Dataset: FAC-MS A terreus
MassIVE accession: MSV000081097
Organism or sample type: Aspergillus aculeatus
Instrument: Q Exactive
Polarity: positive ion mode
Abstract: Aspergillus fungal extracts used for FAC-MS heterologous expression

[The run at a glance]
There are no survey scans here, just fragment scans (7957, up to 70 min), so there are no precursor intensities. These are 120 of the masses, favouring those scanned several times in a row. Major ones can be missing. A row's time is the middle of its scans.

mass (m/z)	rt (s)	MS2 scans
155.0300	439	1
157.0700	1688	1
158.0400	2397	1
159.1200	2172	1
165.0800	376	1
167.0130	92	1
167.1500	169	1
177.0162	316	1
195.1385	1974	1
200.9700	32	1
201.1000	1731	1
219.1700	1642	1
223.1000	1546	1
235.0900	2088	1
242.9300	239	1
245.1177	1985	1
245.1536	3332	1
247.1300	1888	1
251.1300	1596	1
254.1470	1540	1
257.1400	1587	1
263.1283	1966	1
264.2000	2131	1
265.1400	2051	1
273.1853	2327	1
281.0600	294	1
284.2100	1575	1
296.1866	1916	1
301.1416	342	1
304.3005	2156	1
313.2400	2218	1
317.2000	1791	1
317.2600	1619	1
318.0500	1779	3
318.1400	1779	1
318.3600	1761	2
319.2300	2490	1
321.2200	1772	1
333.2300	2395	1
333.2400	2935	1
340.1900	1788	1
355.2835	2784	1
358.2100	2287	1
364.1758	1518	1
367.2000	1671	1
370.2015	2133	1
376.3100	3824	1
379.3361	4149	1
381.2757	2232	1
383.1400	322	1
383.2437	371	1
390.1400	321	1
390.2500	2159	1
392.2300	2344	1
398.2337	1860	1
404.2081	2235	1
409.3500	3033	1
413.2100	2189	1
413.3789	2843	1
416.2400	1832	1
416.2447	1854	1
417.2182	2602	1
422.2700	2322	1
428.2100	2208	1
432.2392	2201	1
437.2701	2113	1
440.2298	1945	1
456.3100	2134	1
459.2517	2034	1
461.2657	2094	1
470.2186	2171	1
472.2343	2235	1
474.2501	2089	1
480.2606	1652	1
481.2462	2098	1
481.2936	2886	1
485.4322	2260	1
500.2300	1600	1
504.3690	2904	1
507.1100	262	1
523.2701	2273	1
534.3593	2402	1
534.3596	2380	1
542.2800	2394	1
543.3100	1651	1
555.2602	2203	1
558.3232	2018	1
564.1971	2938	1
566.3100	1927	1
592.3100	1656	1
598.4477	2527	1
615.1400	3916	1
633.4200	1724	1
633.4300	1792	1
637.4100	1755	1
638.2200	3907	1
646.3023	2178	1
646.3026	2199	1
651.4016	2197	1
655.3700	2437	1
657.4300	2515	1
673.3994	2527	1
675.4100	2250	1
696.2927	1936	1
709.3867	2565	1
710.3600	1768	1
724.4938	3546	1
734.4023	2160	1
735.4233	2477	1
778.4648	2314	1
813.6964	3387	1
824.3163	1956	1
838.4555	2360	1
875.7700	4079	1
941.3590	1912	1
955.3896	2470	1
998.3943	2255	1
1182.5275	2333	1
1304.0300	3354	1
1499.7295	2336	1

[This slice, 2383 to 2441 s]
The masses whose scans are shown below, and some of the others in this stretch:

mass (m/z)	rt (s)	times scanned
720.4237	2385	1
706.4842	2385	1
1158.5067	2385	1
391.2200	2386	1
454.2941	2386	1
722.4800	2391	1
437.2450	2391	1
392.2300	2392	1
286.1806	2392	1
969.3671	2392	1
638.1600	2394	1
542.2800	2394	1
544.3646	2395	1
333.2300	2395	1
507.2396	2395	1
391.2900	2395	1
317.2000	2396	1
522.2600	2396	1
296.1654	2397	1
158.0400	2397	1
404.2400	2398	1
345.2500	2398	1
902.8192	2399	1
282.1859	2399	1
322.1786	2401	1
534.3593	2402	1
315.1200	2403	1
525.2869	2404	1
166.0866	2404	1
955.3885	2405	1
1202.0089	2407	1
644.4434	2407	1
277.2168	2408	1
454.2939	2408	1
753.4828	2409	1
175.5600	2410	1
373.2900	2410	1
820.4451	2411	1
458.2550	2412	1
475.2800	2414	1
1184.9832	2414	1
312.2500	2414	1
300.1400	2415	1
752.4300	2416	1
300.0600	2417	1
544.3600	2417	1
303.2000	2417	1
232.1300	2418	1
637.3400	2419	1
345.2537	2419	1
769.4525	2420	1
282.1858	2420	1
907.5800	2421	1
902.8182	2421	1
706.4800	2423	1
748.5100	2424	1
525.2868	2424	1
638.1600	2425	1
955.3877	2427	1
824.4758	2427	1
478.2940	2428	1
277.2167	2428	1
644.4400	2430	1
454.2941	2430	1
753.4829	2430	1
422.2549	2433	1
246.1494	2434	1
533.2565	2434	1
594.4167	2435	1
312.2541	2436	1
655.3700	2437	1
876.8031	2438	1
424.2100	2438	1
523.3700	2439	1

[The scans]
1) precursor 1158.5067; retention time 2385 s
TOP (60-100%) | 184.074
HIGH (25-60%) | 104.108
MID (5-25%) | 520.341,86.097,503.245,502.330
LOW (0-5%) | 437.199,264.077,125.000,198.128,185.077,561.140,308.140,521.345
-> By mass alone: 104.108 C5H14NO+, 86.097 C5H12N+. Often a marker: 104.108 (choline); isomers are possible.

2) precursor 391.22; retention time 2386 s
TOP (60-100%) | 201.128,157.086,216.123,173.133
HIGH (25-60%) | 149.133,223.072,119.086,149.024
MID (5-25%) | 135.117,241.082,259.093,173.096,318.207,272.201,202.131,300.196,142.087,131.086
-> By mass alone: 149.133 C11H17+, 131.086 C10H11+, 119.086 C9H11+.

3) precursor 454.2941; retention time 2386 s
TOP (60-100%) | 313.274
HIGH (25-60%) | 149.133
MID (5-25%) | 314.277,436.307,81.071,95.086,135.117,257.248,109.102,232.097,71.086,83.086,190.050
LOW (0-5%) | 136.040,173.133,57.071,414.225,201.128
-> Lipid: LPE 16:0 (C21H44NO7P, [M+H]+). The spectrum gives chain length, not branching or attachment site.
Fragment ions: 313.274: C19H37O3+; 257.248: C16H33O2+; 201.128: C14H17O+; 149.133: C11H17+; 136.040: C7H6NO2+; 109.102: C8H13+; 95.086: C7H11+; 83.086: C6H11+; 81.071: C6H9+; 71.086: C5H11+; 57.071: C4H9+

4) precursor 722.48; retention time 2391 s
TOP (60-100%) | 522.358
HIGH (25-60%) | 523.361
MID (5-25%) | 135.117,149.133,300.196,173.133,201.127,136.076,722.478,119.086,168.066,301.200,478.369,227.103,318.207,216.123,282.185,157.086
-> By mass alone: 149.133 C11H17+, 119.086 C9H11+.

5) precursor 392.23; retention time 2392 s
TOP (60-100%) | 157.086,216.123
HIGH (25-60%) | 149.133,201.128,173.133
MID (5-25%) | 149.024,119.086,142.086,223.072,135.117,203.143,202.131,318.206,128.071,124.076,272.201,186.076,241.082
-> By mass alone: 149.133 C11H17+, 124.076 C7H10NO+, 119.086 C9H11+.

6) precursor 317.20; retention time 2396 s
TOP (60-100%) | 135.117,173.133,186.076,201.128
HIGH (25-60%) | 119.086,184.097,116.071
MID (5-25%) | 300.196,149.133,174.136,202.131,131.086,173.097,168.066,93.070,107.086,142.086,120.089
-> By mass alone: 149.133 C11H17+, 131.086 C10H11+, 119.086 C9H11+, 116.071 C5H10NO2+, 107.086 C8H11+, 93.070 C7H9+.

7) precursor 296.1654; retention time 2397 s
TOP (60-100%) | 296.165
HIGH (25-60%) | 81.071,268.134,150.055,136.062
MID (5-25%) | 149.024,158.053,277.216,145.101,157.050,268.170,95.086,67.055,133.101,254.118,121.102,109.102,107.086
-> By mass alone: 145.101 C11H13+, 133.101 C10H13+, 121.102 C9H13+, 109.102 C8H13+, 107.086 C8H11+, 95.086 C7H11+, 81.071 C6H9+, 67.055 C5H7+.

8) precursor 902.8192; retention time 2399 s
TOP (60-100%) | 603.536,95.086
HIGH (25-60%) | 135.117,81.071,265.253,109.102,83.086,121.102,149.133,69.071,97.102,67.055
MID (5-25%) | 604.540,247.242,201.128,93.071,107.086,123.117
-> Lipid: TG 54:3 (C57H104O6, [M+NH4]+).
Fragment ions: 603.536: C39H71O4+; 265.253: C18H33O+; 247.242: C18H31+; 201.128: C14H17O+; 149.133: C11H17+; 123.117: C9H15+; 121.102: C9H13+; 109.102: C8H13+; 107.086: C8H11+; 97.102: C7H13+; 95.086: C7H11+; 93.071: C7H9+; 83.086: C6H11+; 81.071: C6H9+; 69.071: C5H9+; 67.055: C5H7+

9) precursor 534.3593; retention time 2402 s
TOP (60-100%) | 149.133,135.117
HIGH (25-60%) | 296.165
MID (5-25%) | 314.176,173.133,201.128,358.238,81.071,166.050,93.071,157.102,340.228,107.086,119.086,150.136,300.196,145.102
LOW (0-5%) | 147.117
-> By mass alone: 157.102 C12H13+, 149.133 C11H17+, 145.102 C11H13+, 119.086 C9H11+, 107.086 C8H11+, 93.071 C7H9+, 81.071 C6H9+.

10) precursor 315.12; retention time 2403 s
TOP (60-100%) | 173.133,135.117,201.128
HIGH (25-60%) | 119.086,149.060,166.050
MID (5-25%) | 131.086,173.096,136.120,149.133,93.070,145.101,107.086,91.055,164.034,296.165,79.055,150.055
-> By mass alone: 149.133 C11H17+, 145.101 C11H13+, 131.086 C10H11+, 119.086 C9H11+, 107.086 C8H11+, 93.070 C7H9+, 91.055 C7H7+, 79.055 C6H7+.

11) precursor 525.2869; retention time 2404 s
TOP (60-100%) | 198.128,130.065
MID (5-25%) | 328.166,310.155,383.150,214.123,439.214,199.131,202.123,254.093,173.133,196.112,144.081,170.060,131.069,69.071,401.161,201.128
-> C32H36N4O3, [M+H]+: C=CC(C)(C)c1[nH]c2ccccc2c1CC1NC(=O)C2CC3(O)c4cccc(CC=C(C)C)c4NC3N2C1=O or an isomer (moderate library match).
Fragment ions: 439.214: C27H27N4O2+ (C5H10O lost); 401.161: C23H21N4O3+; 383.150: C23H19N4O2+; 328.166: C18H22N3O3+; 310.155: C18H20N3O2+; 254.093: C14H12N3O2+; 214.123: C14H16NO+; 202.123: C13H16NO+; 198.128: C14H16N+; 196.112: C14H14N+; 170.060: C11H8NO+; 144.081: C10H10N+; 130.065: C9H8N+

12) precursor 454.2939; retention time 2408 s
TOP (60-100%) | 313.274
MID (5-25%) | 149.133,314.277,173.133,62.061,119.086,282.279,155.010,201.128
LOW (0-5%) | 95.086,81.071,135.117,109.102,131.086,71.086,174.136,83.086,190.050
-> LPE 16:0, C21H44NO7P, [M+H]+; lysophosphatidylethanolamine by its class-specific fragments.
Fragment ions: 313.274: C19H37O3+; 282.279: C18H36NO+; 201.128: C14H17O+; 155.010: C3H8O5P+; 149.133: C11H17+; 119.086: C9H11+; 95.086: C7H11+; 81.071: C6H9+; 62.061: C2H8NO+

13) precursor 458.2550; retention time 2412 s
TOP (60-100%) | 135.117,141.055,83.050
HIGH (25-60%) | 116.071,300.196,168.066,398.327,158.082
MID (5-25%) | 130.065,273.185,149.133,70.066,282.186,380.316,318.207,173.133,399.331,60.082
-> By mass alone: 149.133 C11H17+, 130.065 C9H8N+, 116.071 C5H10NO2+, 83.050 C5H7O+, 70.066 C4H8N+, 60.082 C3H10N+. Often a marker: 130.065 (indole methylene), 70.066 (proline immonium); isomers are possible.

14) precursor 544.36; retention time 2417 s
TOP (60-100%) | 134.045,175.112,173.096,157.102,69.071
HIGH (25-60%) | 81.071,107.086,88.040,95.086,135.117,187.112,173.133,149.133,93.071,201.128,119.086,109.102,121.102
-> By mass alone: 157.102 C12H13+, 149.133 C11H17+, 121.102 C9H13+, 119.086 C9H11+, 109.102 C8H13+, 107.086 C8H11+, 95.086 C7H11+, 93.071 C7H9+, 88.040 C3H6NO2+, 81.071 C6H9+, 69.071 C5H9+.

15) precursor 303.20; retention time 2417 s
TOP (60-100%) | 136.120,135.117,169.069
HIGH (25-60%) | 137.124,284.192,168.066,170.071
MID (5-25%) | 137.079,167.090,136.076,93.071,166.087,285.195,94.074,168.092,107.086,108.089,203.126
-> By mass alone: 93.071 C7H9+.

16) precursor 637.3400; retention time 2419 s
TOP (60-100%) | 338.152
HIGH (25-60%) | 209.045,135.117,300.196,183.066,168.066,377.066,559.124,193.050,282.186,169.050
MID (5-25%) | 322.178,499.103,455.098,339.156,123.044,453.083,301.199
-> By mass alone: 123.044 C7H7O2+.

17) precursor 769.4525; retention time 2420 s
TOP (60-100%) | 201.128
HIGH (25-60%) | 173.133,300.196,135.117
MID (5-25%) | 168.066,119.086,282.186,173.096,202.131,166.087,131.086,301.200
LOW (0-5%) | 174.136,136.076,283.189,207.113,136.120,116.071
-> By mass alone: 131.086 C10H11+, 119.086 C9H11+.

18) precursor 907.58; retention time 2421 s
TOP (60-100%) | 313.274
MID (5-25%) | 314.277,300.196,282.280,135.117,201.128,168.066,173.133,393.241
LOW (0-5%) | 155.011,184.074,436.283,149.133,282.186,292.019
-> Unassigned.

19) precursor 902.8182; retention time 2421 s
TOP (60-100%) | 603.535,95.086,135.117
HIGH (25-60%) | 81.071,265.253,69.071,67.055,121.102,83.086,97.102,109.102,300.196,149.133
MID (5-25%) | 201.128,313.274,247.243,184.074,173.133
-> Precursor ion composition C57H108NO6+; no structure assigned.
Fragment ions: 603.535: C39H71O4+; 313.274: C19H37O3+; 300.196: C19H26NO2+; 265.253: C18H33O+; 247.243: C18H31+; 201.128: C14H17O+; 149.133: C11H17+; 121.102: C9H13+; 109.102: C8H13+; 97.102: C7H13+; 95.086: C7H11+; 83.086: C6H11+; 81.071: C6H9+; 69.071: C5H9+; 67.055: C5H7+

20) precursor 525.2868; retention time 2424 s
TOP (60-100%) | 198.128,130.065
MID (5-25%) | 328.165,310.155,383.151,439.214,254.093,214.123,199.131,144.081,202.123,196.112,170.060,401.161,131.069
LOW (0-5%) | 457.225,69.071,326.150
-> [M+H]+ of C32H36N4O3; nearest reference C1(Cc2c(C(C)(C)C=C)[nH]c3ccccc23)NC(=O)C2CC3(O)c4cccc(CC=C(C)C)c4NC3N2C1=O, or a close isomer.
Fragment ions: 457.225: C27H29N4O3+ (C5H8 lost); 439.214: C27H27N4O2+ (C5H10O lost); 401.161: C23H21N4O3+; 383.151: C23H19N4O2+; 326.150: C18H20N3O3+; 310.155: C18H20N3O2+; 254.093: C14H12N3O2+; 214.123: C14H16NO+; 202.123: C13H16NO+; 198.128: C14H16N+; 196.112: C14H14N+; 170.060: C11H8NO+; 144.081: C10H10N+; 130.065: C9H8N+

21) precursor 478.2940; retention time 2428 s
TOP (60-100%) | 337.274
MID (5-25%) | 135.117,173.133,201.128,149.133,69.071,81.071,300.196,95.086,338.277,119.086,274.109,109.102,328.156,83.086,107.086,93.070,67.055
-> Level 3: LPE 18:2 | C23H44NO7P | [M+H]+.
Fragment ions: 201.128: C14H17O+; 149.133: C11H17+; 119.086: C9H11+; 109.102: C8H13+; 107.086: C8H11+; 95.086: C7H11+; 93.070: C7H9+; 83.086: C6H11+; 81.071: C6H9+; 69.071: C5H9+; 67.055: C5H7+

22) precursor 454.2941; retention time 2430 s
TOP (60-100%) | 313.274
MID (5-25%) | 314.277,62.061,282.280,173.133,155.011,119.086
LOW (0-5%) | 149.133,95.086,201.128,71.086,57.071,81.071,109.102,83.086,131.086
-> [M+H]+ of LPE 16:0, C21H44NO7P (rule-based lipid annotation).
Fragment ions: 313.274: C19H37O3+; 282.280: C18H36NO+; 155.011: C3H8O5P+; 119.086: C9H11+; 62.061: C2H8NO+

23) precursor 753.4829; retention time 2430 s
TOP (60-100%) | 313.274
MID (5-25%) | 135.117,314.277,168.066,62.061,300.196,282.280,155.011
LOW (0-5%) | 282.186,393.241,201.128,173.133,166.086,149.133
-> By mass alone: 62.061 C2H8NO+.

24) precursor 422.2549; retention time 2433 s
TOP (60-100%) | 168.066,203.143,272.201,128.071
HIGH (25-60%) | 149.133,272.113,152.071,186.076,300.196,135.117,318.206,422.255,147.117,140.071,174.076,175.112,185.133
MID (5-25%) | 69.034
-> By mass alone: 149.133 C11H17+, 147.117 C11H15+, 69.034 C4H5O+.

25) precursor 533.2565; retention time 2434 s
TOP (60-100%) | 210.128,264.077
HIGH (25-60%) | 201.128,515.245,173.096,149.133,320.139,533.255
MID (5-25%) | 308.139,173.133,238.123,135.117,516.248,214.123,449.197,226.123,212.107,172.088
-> By mass alone: 149.133 C11H17+.

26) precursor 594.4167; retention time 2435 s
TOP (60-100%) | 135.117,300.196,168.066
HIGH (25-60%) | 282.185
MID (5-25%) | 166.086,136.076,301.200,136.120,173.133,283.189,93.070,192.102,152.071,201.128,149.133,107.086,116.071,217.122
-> By mass alone: 149.133 C11H17+, 116.071 C5H10NO2+, 107.086 C8H11+, 93.070 C7H9+.

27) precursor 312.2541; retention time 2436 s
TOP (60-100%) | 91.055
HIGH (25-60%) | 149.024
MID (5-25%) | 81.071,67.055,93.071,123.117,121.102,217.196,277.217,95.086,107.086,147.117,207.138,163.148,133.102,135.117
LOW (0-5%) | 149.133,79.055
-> By mass alone: 163.148 C12H19+, 123.117 C9H15+, 121.102 C9H13+, 107.086 C8H11+, 95.086 C7H11+, 93.071 C7H9+, 91.055 C7H7+, 81.071 C6H9+, 67.055 C5H7+. Often a marker: 91.055 (benzyl or tropylium); isomers are possible.

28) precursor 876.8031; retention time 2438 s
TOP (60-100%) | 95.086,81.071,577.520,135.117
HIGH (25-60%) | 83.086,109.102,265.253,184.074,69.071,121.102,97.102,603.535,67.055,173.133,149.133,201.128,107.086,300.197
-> Formula only (level 4): ion C55H106NO6+; adduct uncertain.
Fragment ions: 603.535: C39H71O4+; 577.520: C37H69O4+; 300.197: C19H26NO2+; 265.253: C18H33O+; 201.128: C14H17O+; 149.133: C11H17+; 121.102: C9H13+; 109.102: C8H13+; 107.086: C8H11+; 97.102: C7H13+; 95.086: C7H11+; 83.086: C6H11+; 81.071: C6H9+; 69.071: C5H9+; 67.055: C5H7+

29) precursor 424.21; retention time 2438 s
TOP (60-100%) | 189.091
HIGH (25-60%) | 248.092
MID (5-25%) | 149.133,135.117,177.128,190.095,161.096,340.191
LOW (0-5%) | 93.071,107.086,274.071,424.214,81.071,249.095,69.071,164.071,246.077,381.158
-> By mass alone: 149.133 C11H17+.

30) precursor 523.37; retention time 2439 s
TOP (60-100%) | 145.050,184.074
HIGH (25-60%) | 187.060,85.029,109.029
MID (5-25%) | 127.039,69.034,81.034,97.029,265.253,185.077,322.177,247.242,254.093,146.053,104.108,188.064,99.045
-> By mass alone: 127.039 C6H7O3+, 109.029 C6H5O2+, 104.108 C5H14NO+, 99.045 C5H7O2+, 97.029 C5H5O2+, 85.029 C4H5O2+, 81.034 C5H5O+, 69.034 C4H5O+.

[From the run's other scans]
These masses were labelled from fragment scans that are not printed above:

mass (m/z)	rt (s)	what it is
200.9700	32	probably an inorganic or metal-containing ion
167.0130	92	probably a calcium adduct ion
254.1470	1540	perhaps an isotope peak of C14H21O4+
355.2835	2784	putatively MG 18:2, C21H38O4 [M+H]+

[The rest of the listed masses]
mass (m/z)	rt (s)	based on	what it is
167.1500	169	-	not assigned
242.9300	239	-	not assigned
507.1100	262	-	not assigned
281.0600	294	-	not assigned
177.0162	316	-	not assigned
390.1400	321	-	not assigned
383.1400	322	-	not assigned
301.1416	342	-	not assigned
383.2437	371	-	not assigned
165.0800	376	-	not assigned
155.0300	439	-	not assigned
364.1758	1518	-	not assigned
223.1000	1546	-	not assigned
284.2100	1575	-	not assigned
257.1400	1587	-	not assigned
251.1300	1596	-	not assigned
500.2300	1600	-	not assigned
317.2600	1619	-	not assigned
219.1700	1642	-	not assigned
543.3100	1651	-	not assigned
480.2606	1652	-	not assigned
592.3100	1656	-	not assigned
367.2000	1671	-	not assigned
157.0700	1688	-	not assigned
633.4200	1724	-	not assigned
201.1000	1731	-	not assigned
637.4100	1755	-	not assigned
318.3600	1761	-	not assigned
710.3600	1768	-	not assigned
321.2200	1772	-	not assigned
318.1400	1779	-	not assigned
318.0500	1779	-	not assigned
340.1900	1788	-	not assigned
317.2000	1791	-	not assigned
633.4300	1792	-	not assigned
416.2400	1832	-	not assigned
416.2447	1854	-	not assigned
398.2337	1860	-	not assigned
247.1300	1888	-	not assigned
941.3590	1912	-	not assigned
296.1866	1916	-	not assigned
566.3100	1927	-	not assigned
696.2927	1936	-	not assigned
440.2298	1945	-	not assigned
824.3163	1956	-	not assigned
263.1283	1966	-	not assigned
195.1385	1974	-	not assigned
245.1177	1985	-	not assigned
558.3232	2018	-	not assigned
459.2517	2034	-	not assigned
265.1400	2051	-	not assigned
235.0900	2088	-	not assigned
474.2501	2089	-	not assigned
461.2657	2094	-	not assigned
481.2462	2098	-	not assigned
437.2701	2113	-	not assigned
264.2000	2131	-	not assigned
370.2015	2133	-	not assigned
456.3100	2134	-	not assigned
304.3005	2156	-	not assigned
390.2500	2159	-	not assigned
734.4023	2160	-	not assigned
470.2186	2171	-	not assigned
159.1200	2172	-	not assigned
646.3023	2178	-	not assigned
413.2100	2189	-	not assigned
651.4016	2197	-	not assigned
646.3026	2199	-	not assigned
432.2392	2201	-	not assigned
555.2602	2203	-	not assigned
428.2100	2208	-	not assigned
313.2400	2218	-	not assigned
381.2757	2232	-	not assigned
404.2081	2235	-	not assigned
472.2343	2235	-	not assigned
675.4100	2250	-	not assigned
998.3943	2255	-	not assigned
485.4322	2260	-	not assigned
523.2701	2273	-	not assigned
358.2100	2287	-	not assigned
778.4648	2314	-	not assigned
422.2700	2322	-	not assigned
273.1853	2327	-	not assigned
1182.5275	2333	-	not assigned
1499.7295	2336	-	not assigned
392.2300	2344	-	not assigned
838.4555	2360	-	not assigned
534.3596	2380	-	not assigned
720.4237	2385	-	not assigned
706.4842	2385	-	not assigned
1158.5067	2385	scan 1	not assigned
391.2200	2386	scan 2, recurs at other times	not assigned (perhaps background, or a peak's tail)
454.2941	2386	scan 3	LPE 16:0, C21H44NO7P [M+H]+
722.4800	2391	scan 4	not assigned
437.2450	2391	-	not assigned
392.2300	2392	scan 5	not assigned
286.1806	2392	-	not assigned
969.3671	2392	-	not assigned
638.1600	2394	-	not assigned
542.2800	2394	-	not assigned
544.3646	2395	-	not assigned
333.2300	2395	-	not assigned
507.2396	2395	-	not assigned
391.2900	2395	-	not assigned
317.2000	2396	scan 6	not assigned
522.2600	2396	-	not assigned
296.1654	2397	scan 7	not assigned
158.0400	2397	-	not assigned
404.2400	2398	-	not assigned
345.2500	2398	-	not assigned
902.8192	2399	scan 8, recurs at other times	TG 54:3, C57H104O6 [M+NH4]+ (perhaps background, or a peak's tail)
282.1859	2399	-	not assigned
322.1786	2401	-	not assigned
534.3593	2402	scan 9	not assigned
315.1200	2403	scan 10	not assigned
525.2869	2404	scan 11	tentatively C=CC(C)(C)c1[nH]c2ccccc2c1CC1NC(=O)C2CC3(O)c4cccc(CC=C(C)C)c4NC3N2C1=O or an isomer, C32H36N4O3 [M+H]+
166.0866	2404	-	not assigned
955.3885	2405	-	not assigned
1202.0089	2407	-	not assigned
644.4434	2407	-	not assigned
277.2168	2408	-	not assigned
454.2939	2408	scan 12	LPE 16:0, C21H44NO7P [M+H]+
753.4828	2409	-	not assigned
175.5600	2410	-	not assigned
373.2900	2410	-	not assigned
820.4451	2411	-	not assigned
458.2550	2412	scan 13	not assigned
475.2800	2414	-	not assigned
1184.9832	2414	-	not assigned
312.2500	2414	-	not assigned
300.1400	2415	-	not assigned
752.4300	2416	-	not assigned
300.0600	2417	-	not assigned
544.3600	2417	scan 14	not assigned
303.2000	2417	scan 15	not assigned
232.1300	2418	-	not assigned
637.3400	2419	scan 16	not assigned
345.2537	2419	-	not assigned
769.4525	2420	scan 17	not assigned
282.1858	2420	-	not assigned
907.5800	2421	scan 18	not assigned
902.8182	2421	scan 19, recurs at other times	C57H108NO6+ (perhaps background, or a peak's tail)
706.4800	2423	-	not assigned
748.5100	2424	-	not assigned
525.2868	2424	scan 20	tentatively C=CC(C)(C)c1[nH]c2ccccc2c1CC1NC(=O)C2CC3(O)c4cccc(CC=C(C)C)c4NC3N2C1=O or an isomer, C32H36N4O3 [M+H]+
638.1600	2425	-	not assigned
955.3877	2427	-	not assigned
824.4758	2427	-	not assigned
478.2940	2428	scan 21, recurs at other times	LPE 18:2, C23H44NO7P [M+H]+ (perhaps background, or a peak's tail)
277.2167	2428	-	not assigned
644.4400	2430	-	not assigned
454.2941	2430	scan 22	LPE 16:0, C21H44NO7P [M+H]+
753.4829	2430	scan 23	not assigned
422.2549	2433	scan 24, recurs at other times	not assigned (perhaps background, or a peak's tail)
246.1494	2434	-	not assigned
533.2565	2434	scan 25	not assigned
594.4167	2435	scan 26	not assigned
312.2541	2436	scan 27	not assigned
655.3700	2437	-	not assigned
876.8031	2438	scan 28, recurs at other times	C55H106NO6+ (perhaps background, or a peak's tail)
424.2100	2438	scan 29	not assigned
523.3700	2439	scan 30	not assigned
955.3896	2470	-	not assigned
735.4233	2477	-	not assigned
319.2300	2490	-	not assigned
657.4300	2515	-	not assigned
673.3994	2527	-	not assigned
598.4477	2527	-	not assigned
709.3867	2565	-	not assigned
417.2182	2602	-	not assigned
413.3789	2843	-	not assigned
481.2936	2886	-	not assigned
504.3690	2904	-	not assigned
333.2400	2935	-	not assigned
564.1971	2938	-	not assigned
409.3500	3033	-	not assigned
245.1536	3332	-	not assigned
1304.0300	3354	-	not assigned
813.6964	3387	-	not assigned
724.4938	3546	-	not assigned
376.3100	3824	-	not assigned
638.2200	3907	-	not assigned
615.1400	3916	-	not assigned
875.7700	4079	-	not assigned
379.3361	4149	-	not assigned